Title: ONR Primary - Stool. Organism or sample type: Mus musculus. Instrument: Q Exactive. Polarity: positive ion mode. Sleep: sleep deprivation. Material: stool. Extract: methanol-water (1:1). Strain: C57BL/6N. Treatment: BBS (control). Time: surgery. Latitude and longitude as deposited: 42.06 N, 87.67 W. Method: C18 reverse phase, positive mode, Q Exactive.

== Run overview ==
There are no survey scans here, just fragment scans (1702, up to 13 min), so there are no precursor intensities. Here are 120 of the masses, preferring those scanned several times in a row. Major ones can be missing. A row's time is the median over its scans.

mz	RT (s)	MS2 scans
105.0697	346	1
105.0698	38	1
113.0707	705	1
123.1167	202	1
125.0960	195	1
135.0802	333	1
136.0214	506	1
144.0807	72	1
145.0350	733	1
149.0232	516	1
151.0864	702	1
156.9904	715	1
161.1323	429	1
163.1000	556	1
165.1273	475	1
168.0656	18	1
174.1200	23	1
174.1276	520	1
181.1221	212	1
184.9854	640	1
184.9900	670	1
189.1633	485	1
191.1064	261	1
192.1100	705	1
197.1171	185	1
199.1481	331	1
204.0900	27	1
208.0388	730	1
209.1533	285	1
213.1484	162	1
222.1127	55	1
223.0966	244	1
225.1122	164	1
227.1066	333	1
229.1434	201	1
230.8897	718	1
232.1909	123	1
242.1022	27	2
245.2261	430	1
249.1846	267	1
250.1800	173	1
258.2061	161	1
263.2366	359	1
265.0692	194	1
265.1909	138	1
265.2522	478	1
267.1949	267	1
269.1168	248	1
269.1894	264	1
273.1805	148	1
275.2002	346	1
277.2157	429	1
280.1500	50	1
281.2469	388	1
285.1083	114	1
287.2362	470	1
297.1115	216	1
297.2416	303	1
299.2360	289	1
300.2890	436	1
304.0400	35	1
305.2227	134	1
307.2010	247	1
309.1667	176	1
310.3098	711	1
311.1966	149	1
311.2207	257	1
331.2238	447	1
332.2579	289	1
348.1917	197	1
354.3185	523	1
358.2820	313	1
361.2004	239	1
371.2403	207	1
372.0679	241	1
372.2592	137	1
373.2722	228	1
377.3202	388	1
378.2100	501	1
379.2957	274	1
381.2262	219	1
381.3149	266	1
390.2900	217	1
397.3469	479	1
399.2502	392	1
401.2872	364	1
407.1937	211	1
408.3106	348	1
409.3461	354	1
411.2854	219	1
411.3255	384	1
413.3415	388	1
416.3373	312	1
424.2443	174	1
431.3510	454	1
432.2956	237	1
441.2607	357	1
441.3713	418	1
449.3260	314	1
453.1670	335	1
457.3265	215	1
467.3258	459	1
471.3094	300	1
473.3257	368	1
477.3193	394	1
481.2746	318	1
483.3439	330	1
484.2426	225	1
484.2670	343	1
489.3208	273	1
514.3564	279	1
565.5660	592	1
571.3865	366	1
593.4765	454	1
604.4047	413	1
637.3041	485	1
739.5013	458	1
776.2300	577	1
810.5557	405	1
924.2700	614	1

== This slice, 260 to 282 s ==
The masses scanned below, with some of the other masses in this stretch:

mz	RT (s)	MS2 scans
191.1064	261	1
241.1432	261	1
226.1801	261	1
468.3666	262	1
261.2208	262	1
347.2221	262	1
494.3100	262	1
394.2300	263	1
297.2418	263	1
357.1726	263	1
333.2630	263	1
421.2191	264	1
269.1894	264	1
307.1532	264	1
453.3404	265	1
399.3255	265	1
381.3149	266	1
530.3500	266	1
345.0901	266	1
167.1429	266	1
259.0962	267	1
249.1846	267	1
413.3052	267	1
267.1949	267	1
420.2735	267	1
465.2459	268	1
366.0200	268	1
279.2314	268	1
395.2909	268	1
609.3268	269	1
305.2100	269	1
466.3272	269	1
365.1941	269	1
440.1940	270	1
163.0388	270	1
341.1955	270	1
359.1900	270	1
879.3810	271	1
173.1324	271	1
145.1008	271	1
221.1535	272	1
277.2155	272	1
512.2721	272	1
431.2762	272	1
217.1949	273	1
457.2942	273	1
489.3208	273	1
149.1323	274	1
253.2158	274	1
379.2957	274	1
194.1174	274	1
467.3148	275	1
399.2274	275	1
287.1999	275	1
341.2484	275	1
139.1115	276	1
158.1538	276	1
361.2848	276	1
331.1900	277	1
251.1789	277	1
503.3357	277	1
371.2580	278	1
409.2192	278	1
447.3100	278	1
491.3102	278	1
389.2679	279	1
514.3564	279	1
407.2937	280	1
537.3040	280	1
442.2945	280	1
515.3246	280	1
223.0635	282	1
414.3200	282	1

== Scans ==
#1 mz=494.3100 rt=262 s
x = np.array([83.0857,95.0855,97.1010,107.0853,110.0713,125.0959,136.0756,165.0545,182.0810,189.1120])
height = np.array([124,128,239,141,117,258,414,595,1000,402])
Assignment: Best ion formula, uncertain: C27H44NO7+. Estimated probability 0.70. Class: Carboxylic acids and derivatives.
Peaks:
- 189.1120 C9H17O4+
- 182.0810 C9H12NO3+
- 165.0545 C9H9O3+
- 136.0756 C8H10NO+
- 125.0959 C8H13O+
- 107.0853 C8H11+
- 97.1010 C7H13+
- 95.0855 C7H11+
- 83.0857 C6H11+

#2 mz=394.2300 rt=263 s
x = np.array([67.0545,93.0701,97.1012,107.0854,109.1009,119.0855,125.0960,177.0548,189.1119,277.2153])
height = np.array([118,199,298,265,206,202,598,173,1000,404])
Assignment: Fragments with one fitting formula: 125.0960 C8H13O+, 119.0855 C9H11+, 109.1009 C8H13+, 107.0854 C8H11+, 97.1012 C7H13+, 93.0701 C7H9+, 67.0545 C5H7+.

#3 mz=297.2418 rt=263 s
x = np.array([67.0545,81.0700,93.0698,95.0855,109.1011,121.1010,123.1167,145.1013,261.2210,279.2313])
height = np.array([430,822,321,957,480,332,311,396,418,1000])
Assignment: A weak lead: FA 18:1;O2, C18H34O4, [M+H-H2O]+. Estimated probability 0.55.
Peaks:
- 279.2313 C18H31O2+ (loss of H2O)
- 261.2210 C18H29O+ (loss of 2 H2O)
- 145.1013 C11H13+
- 123.1167 C9H15+
- 121.1010 C9H13+
- 109.1011 C8H13+
- 95.0855 C7H11+
- 93.0698 C7H9+
- 81.0700 C6H9+
- 67.0545 C5H7+

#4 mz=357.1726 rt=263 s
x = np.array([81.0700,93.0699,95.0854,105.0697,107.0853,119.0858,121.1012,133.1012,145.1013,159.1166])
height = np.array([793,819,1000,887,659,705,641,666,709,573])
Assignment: Candidate ion formulas, none certain: C21H26ClN2O+, score 0.24. Fragments with one fitting formula: 159.1166 C12H15+, 145.1013 C11H13+, 133.1012 C10H13+, 121.1012 C9H13+, 119.0858 C9H11+, 107.0853 C8H11+, 105.0697 C8H9+, 95.0854 C7H11+, 93.0699 C7H9+, 81.0700 C6H9+.

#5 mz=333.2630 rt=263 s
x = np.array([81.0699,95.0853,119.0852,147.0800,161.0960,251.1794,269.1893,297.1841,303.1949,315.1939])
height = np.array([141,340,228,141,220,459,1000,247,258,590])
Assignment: Fragments with one fitting formula: 119.0852 C9H11+, 95.0853 C7H11+, 81.0699 C6H9+.

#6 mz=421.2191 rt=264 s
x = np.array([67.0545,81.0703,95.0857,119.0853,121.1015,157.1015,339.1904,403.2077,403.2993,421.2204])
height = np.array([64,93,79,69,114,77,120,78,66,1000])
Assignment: Best ion formula, uncertain: C21H34NaO7+. Estimated probability 0.75.
Peaks:
- 421.2204 C21H34NaO7+ precursor
- 403.2077 C21H32NaO6+ (loss of H2O)
- 157.1015 C12H13+
- 121.1015 C9H13+
- 119.0853 C9H11+
- 95.0857 C7H11+
- 81.0703 C6H9+
- 67.0545 C5H7+

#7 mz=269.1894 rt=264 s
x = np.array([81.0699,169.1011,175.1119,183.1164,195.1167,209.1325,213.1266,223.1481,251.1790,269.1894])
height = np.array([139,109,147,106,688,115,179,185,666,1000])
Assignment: The ion is C19H25O+. Estimated probability 1.00.
Peaks:
- 269.1894 C19H25O+ precursor
- 251.1790 C19H23+ (loss of H2O)
- 223.1481 C17H19+ (loss of C2H6O)
- 213.1266 C15H17O+ (loss of C4H8)
- 209.1325 C16H17+ (loss of C3H8O)
- 195.1167 C15H15+ (loss of C4H10O)
- 183.1164 C14H15+ (loss of C5H10O)
- 175.1119 C12H15O+ (loss of C7H10)
- 169.1011 C13H13+
- 81.0699 C6H9+

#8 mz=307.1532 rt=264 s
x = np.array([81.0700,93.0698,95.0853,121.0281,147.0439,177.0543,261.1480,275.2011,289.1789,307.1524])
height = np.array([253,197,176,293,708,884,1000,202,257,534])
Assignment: The ion is C17H23O5+. A better scan would help confirm this. Estimated probability 0.94.
Peaks:
- 307.1524 C17H23O5+ precursor
- 261.1480 C16H21O3+ (loss of CH2O2)
- 177.0543 C10H9O3+
- 147.0439 C9H7O2+
- 121.0281 C7H5O2+
- 95.0853 C7H11+
- 93.0698 C7H9+
- 81.0700 C6H9+

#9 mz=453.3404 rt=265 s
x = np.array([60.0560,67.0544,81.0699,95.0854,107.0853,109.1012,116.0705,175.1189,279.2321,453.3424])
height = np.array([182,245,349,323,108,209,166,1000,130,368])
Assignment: Fragments with one fitting formula: 116.0705 C5H10NO2+, 109.1012 C8H13+, 107.0853 C8H11+, 95.0854 C7H11+, 81.0699 C6H9+, 67.0544 C5H7+.

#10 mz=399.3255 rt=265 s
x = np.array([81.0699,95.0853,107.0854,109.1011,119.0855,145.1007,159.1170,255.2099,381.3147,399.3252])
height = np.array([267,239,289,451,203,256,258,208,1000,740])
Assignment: The ion is C27H43O2+. Estimated probability 1.00. Class: Steroids and steroid derivatives.
Peaks:
- 399.3252 C27H43O2+ precursor
- 381.3147 C27H41O+ (loss of H2O)
- 255.2099 C19H27+
- 159.1170 C12H15+
- 145.1007 C11H13+
- 119.0855 C9H11+
- 109.1011 C8H13+
- 107.0854 C8H11+
- 95.0853 C7H11+
- 81.0699 C6H9+

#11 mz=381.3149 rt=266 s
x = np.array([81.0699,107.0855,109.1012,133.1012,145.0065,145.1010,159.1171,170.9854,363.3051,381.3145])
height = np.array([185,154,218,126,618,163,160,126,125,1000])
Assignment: The ion is C27H41O+. Estimated probability 1.00. Class: Steroids and steroid derivatives.
Peaks:
- 381.3145 C27H41O+ precursor
- 363.3051 C27H39+ (loss of H2O)
- 159.1171 C12H15+
- 145.1010 C11H13+
- 133.1012 C10H13+
- 109.1012 C8H13+
- 107.0855 C8H11+
- 81.0699 C6H9+

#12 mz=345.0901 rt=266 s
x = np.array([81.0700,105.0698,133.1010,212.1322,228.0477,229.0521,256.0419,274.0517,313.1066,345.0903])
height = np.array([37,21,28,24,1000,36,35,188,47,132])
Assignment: Ion C17H17N2O4S+, likely [M+H]+ of C17H16N2O4S; structure open. A better scan would help confirm this. Estimated probability 0.75.
Peaks:
- 345.0903 C17H17N2O4S+ precursor
- 228.0477 C13H10NOS+

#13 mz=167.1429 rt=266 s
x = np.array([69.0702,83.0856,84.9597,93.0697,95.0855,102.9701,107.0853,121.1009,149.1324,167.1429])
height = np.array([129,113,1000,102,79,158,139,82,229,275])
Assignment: The ion is C11H19O+. Much of the strong signal is not assigned to this ion.

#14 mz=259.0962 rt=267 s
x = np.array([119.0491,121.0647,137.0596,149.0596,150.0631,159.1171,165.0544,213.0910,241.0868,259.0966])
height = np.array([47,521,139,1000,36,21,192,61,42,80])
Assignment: The ion is C15H15O4+. Estimated probability 1.00. Class: Stilbenes.
Peaks:
- 259.0966 C15H15O4+ precursor
- 241.0868 C15H13O3+ (loss of H2O)
- 213.0910 C14H13O2+ (loss of CH2O2)
- 165.0544 C9H9O3+ (loss of C6H6O)
- 149.0596 C9H9O2+
- 137.0596 C8H9O2+
- 121.0647 C8H9O+
- 119.0491 C8H7O+

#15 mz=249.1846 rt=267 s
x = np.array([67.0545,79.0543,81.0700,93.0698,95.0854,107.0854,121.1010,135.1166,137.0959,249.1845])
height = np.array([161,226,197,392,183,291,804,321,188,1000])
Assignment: The ion is C16H25O2+. Estimated probability 1.00.
Peaks:
- 249.1845 C16H25O2+ precursor
- 137.0959 C9H13O+
- 135.1166 C10H15+
- 121.1010 C9H13+
- 107.0854 C8H11+
- 95.0854 C7H11+
- 93.0698 C7H9+
- 81.0700 C6H9+
- 79.0543 C6H7+
- 67.0545 C5H7+

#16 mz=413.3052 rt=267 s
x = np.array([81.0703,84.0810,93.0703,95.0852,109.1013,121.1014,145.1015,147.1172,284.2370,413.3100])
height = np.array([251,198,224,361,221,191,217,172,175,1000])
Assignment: Fragments with one fitting formula: 147.1172 C11H15+, 145.1015 C11H13+, 121.1014 C9H13+, 109.1013 C8H13+, 95.0852 C7H11+, 93.0703 C7H9+, 84.0810 C5H10N+, 81.0703 C6H9+. Often a marker: 84.0810 (lysine or pipecolate immonium); isomers are possible.

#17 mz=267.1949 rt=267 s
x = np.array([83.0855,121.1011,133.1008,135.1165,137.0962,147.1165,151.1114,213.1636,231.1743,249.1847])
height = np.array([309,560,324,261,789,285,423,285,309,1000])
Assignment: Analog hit: FA 18:2;O3 | [M+H-2H2O]+ | delta -26.0157 | -C2H2. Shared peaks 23, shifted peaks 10. Ion formula C16H27O3+. The formula is firmer than the structure.
Peaks:
- 249.1847 C16H25O2+ (loss of H2O)
- 231.1743 C16H23O+ (loss of 2 H2O)
- 213.1636 C16H21+ (loss of 3 H2O)
- 151.1114 C10H15O+
- 147.1165 C11H15+
- 137.0962 C9H13O+
- 135.1165 C10H15+
- 133.1008 C10H13+
- 121.1011 C9H13+
- 83.0855 C6H11+

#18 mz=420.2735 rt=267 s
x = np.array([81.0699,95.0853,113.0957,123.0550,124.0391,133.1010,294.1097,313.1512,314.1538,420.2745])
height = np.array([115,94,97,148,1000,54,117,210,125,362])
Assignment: Candidate ion formulas, none certain: C24H38NO5+, score 0.35. Fragments with one fitting formula: 133.1010 C10H13+, 124.0391 C6H6NO2+, 123.0550 C6H7N2O+, 113.0957 C7H13O+, 95.0853 C7H11+, 81.0699 C6H9+.

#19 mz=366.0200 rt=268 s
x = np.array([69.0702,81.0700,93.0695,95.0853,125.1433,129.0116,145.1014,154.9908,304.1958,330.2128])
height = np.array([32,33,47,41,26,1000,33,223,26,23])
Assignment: [M+Na]+ of C14H15Cl2N3OS; a weak lead is Prothioconazole, OC(Cc1ccccc1Cl)(Cn1[nH]cnc1=S)C1(Cl)CC1 or something close to it. Estimated probability 0.55.
Ranked candidates for C14H15Cl2N3OS [M+Na]+:
- Prothioconazole, OC(Cc1ccccc1Cl)(Cn1[nH]cnc1=S)C1(Cl)CC1 0.33
- other 0.67
Peaks:
- 129.0116 C4H5N2OS+
- 95.0853 C7H11+
- 93.0695 C7H9+

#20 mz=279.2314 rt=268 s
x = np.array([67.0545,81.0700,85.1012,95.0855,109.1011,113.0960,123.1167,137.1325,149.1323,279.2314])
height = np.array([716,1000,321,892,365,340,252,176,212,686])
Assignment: The ion is C18H31O2+. Estimated probability 1.00. Class: Fatty Acyls.
Peaks:
- 279.2314 C18H31O2+ precursor
- 149.1323 C11H17+
- 137.1325 C10H17+
- 123.1167 C9H15+
- 113.0960 C7H13O+
- 109.1011 C8H13+
- 95.0855 C7H11+
- 85.1012 C6H13+
- 81.0700 C6H9+
- 67.0545 C5H7+

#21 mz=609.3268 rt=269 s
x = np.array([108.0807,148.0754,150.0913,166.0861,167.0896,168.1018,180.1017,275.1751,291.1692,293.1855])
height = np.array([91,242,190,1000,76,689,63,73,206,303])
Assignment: The ion is C33H45N4O7+. Estimated probability 0.96.
Peaks:
- 293.1855 C16H25N2O3+
- 291.1692 C16H23N2O3+
- 275.1751 C16H23N2O2+
- 180.1017 C10H14NO2+
- 168.1018 C9H14NO2+
- 166.0861 C9H12NO2+
- 150.0913 C9H12NO+
- 148.0754 C9H10NO+
- 108.0807 C7H10N+

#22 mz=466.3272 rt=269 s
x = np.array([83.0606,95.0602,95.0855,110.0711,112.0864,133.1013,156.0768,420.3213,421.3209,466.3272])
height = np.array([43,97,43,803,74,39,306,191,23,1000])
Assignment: The ion is C25H44N3O5+. Estimated probability 0.99.
Peaks:
- 466.3272 C25H44N3O5+ precursor
- 420.3213 C24H42N3O3+ (loss of CH2O2)
- 156.0768 C6H10N3O2+
- 133.1013 C10H13+
- 112.0864 C5H10N3+
- 110.0711 C5H8N3+
- 95.0855 C7H11+
- 95.0602 C5H7N2+
- 83.0606 C4H7N2+

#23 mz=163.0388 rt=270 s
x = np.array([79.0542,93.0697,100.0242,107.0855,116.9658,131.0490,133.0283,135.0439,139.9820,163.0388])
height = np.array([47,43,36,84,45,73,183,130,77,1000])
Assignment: Ion C9H7O3+, likely [M+H]+ of C9H6O3; structure open.

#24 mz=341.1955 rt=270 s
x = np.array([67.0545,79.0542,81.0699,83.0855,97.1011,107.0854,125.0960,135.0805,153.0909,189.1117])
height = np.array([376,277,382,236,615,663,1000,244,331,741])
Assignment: The ion is C18H29O6+. Estimated probability 0.94.
Peaks:
- 189.1117 C9H17O4+
- 153.0909 C9H13O2+
- 135.0805 C9H11O+
- 125.0960 C8H13O+
- 107.0854 C8H11+
- 97.1011 C7H13+
- 83.0855 C6H11+
- 81.0699 C6H9+
- 79.0542 C6H7+
- 67.0545 C5H7+

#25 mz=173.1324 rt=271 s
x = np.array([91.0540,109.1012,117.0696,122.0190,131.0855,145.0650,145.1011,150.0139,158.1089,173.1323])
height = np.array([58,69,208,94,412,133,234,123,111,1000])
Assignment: The ion is C13H17+. Estimated probability 0.99.
Peaks:
- 173.1323 C13H17+ precursor
- 158.1089 C12H14+•
- 145.1011 C11H13+ (loss of C2H4)
- 131.0855 C10H11+ (loss of C3H6)
- 117.0696 C9H9+ (loss of C4H8)
- 109.1012 C8H13+ (loss of C5H4)
- 91.0540 C7H7+ (loss of C6H10)

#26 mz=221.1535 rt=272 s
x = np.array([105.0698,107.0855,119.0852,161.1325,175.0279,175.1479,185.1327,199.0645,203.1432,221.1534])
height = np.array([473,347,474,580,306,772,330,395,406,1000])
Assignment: The ion is C14H21O2+. Estimated probability 1.00.
Peaks:
- 221.1534 C14H21O2+ precursor
- 203.1432 C14H19O+ (loss of H2O)
- 185.1327 C14H17+ (loss of 2 H2O)
- 175.1479 C13H19+ (loss of CH2O2)
- 161.1325 C12H17+ (loss of C2H4O2)
- 119.0852 C9H11+
- 107.0855 C8H11+
- 105.0698 C8H9+

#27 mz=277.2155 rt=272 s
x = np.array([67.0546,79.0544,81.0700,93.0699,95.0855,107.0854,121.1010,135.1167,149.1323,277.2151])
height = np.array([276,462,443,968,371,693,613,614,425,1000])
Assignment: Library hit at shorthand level: FA 18:3;O | C18H30O3 | [M+H-H2O]+. (fatty acid).
Peaks:
- 277.2151 C18H29O2+ precursor
- 149.1323 C11H17+
- 135.1167 C10H15+
- 121.1010 C9H13+
- 107.0854 C8H11+
- 95.0855 C7H11+
- 93.0699 C7H9+
- 81.0700 C6H9+
- 79.0544 C6H7+
- 67.0546 C5H7+

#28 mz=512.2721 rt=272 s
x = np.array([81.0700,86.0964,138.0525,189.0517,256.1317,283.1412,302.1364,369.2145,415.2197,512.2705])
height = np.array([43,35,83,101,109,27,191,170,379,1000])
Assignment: Ion C26H39N3NaO6+, likely [M+Na]+ of C26H39N3O6; structure open. Estimated probability 0.95. Class: Carboxylic acids and derivatives.
Peaks:
- 512.2705 C26H39N3NaO6+ precursor
- 415.2197 C21H32N2NaO5+ (loss of C5H7NO)
- 369.2145 C20H30N2NaO3+
- 302.1364 C15H21NNaO4+
- 283.1412 C15H20N2NaO2+
- 256.1317 C14H19NNaO2+
- 189.0517 C9H10NaO3+
- 138.0525 C5H9NNaO2+
- 86.0964 C5H12N+
- 81.0700 C6H9+

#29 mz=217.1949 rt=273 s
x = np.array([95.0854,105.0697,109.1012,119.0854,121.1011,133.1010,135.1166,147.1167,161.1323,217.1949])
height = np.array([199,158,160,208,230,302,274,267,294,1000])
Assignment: The ion is C16H25+. Estimated probability 1.00.
Peaks:
- 217.1949 C16H25+ precursor
- 161.1323 C12H17+ (loss of C4H8)
- 147.1167 C11H15+ (loss of C5H10)
- 135.1166 C10H15+ (loss of C6H10)
- 133.1010 C10H13+ (loss of C6H12)
- 121.1011 C9H13+ (loss of C7H12)
- 119.0854 C9H11+ (loss of C7H14)
- 109.1012 C8H13+
- 105.0697 C8H9+
- 95.0854 C7H11+

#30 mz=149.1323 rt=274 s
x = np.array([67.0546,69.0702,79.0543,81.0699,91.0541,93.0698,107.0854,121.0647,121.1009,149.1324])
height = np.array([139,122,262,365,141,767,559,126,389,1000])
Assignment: The ion is C11H17+. Estimated probability 1.00.
Peaks:
- 149.1324 C11H17+ precursor
- 121.1009 C9H13+ (loss of C2H4)
- 107.0854 C8H11+ (loss of C3H6)
- 93.0698 C7H9+ (loss of C4H8)
- 91.0541 C7H7+ (loss of C4H10)
- 81.0699 C6H9+ (loss of C5H8)
- 79.0543 C6H7+ (loss of C5H10)
- 69.0702 C5H9+ (loss of C6H8)
- 67.0546 C5H7+ (loss of C6H10)

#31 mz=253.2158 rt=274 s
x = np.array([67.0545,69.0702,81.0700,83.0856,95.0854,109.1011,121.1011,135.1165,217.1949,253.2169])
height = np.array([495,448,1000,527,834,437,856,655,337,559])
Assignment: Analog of FA 18:2;O; mass difference -44.0262, -C2H4O. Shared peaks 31, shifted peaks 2. So [M+H]+ of C16H28O2. The link is tentative.
Peaks:
- 253.2169 C16H29O2+ precursor
- 217.1949 C16H25+ (loss of 2 H2O)
- 135.1165 C10H15+
- 121.1011 C9H13+
- 109.1011 C8H13+
- 95.0854 C7H11+
- 83.0856 C6H11+
- 81.0700 C6H9+
- 69.0702 C5H9+
- 67.0545 C5H7+

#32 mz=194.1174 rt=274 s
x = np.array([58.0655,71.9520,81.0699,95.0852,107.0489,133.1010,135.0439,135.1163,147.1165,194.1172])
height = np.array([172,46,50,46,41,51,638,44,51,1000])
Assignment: The ion is C11H16NO2+. Estimated probability 1.00.
Peaks:
- 194.1172 C11H16NO2+ precursor
- 135.1163 C10H15+ (loss of CHNO2)
- 135.0439 C8H7O2+ (loss of C3H9N)
- 133.1010 C10H13+ (loss of CH3NO2)
- 107.0489 C7H7O+ (loss of C4H9NO)
- 95.0852 C7H11+ (loss of C4H5NO2)
- 81.0699 C6H9+
- 58.0655 C3H8N+

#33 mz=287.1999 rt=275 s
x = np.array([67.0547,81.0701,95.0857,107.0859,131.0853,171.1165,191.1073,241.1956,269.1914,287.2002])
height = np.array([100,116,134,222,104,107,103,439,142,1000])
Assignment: The ion is C19H27O2+. Estimated probability 1.00.
Peaks:
- 287.2002 C19H27O2+ precursor
- 241.1956 C18H25+ (loss of CH2O2)
- 191.1073 C12H15O2+ (loss of C7H12)
- 171.1165 C13H15+
- 131.0853 C10H11+
- 107.0859 C8H11+
- 95.0857 C7H11+
- 81.0701 C6H9+
- 67.0547 C5H7+

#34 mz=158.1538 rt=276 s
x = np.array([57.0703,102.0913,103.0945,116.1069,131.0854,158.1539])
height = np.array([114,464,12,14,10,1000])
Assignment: Ion C9H20NO+, likely [M+H]+ of C9H19NO; structure open. Estimated probability 0.98.
Peaks:
- 158.1539 C9H20NO+ precursor
- 102.0913 C5H12NO+ (loss of C4H8)
- 57.0703 C4H9+

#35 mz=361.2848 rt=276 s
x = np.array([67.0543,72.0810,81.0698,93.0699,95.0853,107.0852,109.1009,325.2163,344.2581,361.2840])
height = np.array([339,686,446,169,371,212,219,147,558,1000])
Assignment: Best ion formula, uncertain: C22H37N2O2+. Estimated probability 0.79.
Peaks:
- 361.2840 C22H37N2O2+ precursor
- 344.2581 C22H34NO2+ (loss of NH3)
- 109.1009 C8H13+
- 107.0852 C8H11+
- 95.0853 C7H11+
- 93.0699 C7H9+
- 81.0698 C6H9+
- 72.0810 C4H10N+
- 67.0543 C5H7+

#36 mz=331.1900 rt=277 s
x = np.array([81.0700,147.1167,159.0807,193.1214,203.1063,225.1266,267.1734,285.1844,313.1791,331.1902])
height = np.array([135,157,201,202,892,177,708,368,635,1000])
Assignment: The ion is C20H27O4+. Estimated probability 1.00.
Peaks:
- 331.1902 C20H27O4+ precursor
- 313.1791 C20H25O3+ (loss of H2O)
- 285.1844 C19H25O2+ (loss of CH2O2)
- 267.1734 C19H23O+ (loss of CH2O2 + H2O)
- 225.1266 C16H17O+
- 203.1063 C13H15O2+
- 193.1214 C12H17O2+
- 159.0807 C11H11O+
- 147.1167 C11H15+
- 81.0700 C6H9+

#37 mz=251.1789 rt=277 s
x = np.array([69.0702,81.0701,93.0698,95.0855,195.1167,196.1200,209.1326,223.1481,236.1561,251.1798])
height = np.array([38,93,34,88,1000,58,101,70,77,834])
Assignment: The ion is C19H23+. Estimated probability 0.99.
Peaks:
- 251.1798 C19H23+ precursor
- 223.1481 C17H19+ (loss of C2H4)
- 209.1326 C16H17+ (loss of C3H6)
- 195.1167 C15H15+ (loss of C4H8)
- 95.0855 C7H11+
- 81.0701 C6H9+

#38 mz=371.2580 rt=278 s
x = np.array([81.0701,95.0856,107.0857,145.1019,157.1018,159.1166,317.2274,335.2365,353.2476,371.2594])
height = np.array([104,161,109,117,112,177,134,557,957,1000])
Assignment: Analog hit: Deoxycholic acid | CC(CCC(=O)O)C1CCC2C3CCC4CC(O)CCC4(C)C3CC(O)C12C | [M+H-H2O]+ | delta -4.0313 | -H4. 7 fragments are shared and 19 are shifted. That gives C24H35O3+. The link is tentative.
Peaks:
- 371.2594 C24H35O3+ precursor
- 353.2476 C24H33O2+ (loss of H2O)
- 335.2365 C24H31O+ (loss of 2 H2O)
- 317.2274 C24H29+ (loss of 3 H2O)
- 159.1166 C12H15+
- 157.1018 C12H13+
- 145.1019 C11H13+
- 107.0857 C8H11+
- 95.0856 C7H11+
- 81.0701 C6H9+

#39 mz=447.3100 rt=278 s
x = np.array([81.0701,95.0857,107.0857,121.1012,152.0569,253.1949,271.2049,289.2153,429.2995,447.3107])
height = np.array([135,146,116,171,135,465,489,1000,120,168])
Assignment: The ion is C27H43O5+. Estimated probability 1.00.
Peaks:
- 447.3107 C27H43O5+ precursor
- 429.2995 C27H41O4+ (loss of H2O)
- 289.2153 C19H29O2+
- 271.2049 C19H27O+
- 253.1949 C19H25+
- 121.1012 C9H13+
- 107.0857 C8H11+
- 95.0857 C7H11+
- 81.0701 C6H9+

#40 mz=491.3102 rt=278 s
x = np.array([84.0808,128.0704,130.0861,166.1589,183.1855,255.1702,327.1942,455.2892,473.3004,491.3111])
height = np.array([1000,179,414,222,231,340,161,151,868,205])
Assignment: Best ion formula, uncertain: C27H43N2O6+. Estimated probability 0.77.
Peaks:
- 491.3111 C27H43N2O6+ precursor
- 473.3004 C27H41N2O5+ (loss of H2O)
- 455.2892 C27H39N2O4+ (loss of 2 H2O)
- 327.1942 C21H27O3+
- 255.1702 C13H23N2O3+
- 183.1855 C11H23N2+
- 166.1589 C11H20N+
- 130.0861 C6H12NO2+
- 128.0704 C6H10NO2+
- 84.0808 C5H10N+

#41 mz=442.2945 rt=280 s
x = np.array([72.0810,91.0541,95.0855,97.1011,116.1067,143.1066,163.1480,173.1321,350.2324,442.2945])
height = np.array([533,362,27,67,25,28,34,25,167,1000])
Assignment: Best ion formula, uncertain: C27H40NO4+. Estimated probability 0.74.
Ranked candidates for C27H40NO4 [M]+:
- CC(C)(CC(C)(C)c1ccc(OCCOCC[N+](C)(C)Cc2ccccc2)cc1)C(=O)O (in silico) 0.12
- other 0.88
Peaks:
- 442.2945 C27H40NO4+ precursor
- 350.2324 C20H32NO4+ (loss of C7H8)
- 173.1321 C13H17+
- 163.1480 C12H19+
- 143.1066 C8H15O2+
- 116.1067 C6H14NO+
- 97.1011 C7H13+
- 95.0855 C7H11+
- 91.0541 C7H7+
- 72.0810 C4H10N+

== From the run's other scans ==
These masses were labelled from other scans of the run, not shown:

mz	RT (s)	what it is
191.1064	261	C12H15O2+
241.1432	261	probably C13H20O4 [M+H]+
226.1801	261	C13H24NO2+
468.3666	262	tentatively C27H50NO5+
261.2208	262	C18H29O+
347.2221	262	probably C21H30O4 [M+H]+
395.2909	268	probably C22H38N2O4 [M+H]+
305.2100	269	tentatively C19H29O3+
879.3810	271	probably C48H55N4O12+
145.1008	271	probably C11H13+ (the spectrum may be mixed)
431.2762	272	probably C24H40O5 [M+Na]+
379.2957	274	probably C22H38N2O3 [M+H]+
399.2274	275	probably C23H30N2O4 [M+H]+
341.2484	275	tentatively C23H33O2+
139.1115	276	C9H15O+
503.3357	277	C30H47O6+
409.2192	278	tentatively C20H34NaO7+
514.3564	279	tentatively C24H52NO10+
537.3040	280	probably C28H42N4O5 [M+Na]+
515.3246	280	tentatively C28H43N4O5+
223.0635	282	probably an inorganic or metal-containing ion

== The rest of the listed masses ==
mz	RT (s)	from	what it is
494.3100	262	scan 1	tentatively C27H44NO7+
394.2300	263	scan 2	not assigned
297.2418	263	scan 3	tentatively FA 18:1;O2, C18H34O4 [M+H-H2O]+
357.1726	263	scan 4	not assigned
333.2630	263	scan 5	not assigned
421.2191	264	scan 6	tentatively C21H34NaO7+
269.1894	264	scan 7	C19H25O+
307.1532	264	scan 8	probably C17H23O5+
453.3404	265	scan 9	not assigned
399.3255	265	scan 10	C27H43O2+
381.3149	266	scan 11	C27H41O+
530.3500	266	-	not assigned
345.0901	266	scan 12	probably C17H16N2O4S [M+H]+
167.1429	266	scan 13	probably C11H19O+ (the spectrum may be mixed)
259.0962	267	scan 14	C15H15O4+
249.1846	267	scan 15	C16H25O2+
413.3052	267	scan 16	not assigned
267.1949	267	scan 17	C16H27O3+
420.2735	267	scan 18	not assigned
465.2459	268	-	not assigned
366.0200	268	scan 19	tentatively Prothioconazole or an isomer, C14H15Cl2N3OS [M+Na]+
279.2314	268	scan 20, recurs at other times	C18H31O2+ (perhaps background, or a peak's tail)
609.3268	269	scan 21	C33H45N4O7+
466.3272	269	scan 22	C25H44N3O5+
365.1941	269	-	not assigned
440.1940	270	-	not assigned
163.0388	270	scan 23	probably C9H6O3 [M+H]+
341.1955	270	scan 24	C18H29O6+
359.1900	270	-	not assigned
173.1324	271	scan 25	C13H17+
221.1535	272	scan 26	C14H21O2+
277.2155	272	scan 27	putatively FA 18:3;O, C18H30O3 [M+H-H2O]+
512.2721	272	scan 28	probably C26H39N3O6 [M+Na]+
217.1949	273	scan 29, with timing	probably [M+H-2H2O]+ of the molecule that gives 253.2158 (C16H28O2)
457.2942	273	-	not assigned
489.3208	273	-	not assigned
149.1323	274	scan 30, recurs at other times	C11H17+ (perhaps background, or a peak's tail)
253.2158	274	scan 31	probably C16H28O2 [M+H]+
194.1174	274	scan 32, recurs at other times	C11H16NO2+ (perhaps background, or a peak's tail)
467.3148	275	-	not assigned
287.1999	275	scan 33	C19H27O2+
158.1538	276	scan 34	probably C9H19NO [M+H]+
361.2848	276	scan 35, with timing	probably [M+H-H2O]+ of the molecule that gives 379.2957 (C22H38N2O3)
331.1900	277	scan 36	C20H27O4+
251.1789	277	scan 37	C19H23+
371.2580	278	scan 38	C24H35O3+
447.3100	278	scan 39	C27H43O5+
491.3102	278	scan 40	tentatively C27H43N2O6+
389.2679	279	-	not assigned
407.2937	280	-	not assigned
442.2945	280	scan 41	tentatively C27H40NO4+
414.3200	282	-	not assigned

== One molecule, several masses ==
- At 274 s, 2 masses probably come from one molecule, C16H28O2: 253.2158 [M+H]+ and 217.1949 [M+H-2H2O]+.
- At 274 s, 2 masses probably come from one molecule, C22H38N2O3: 379.2957 [M+H]+ and 361.2848 [M+H-H2O]+.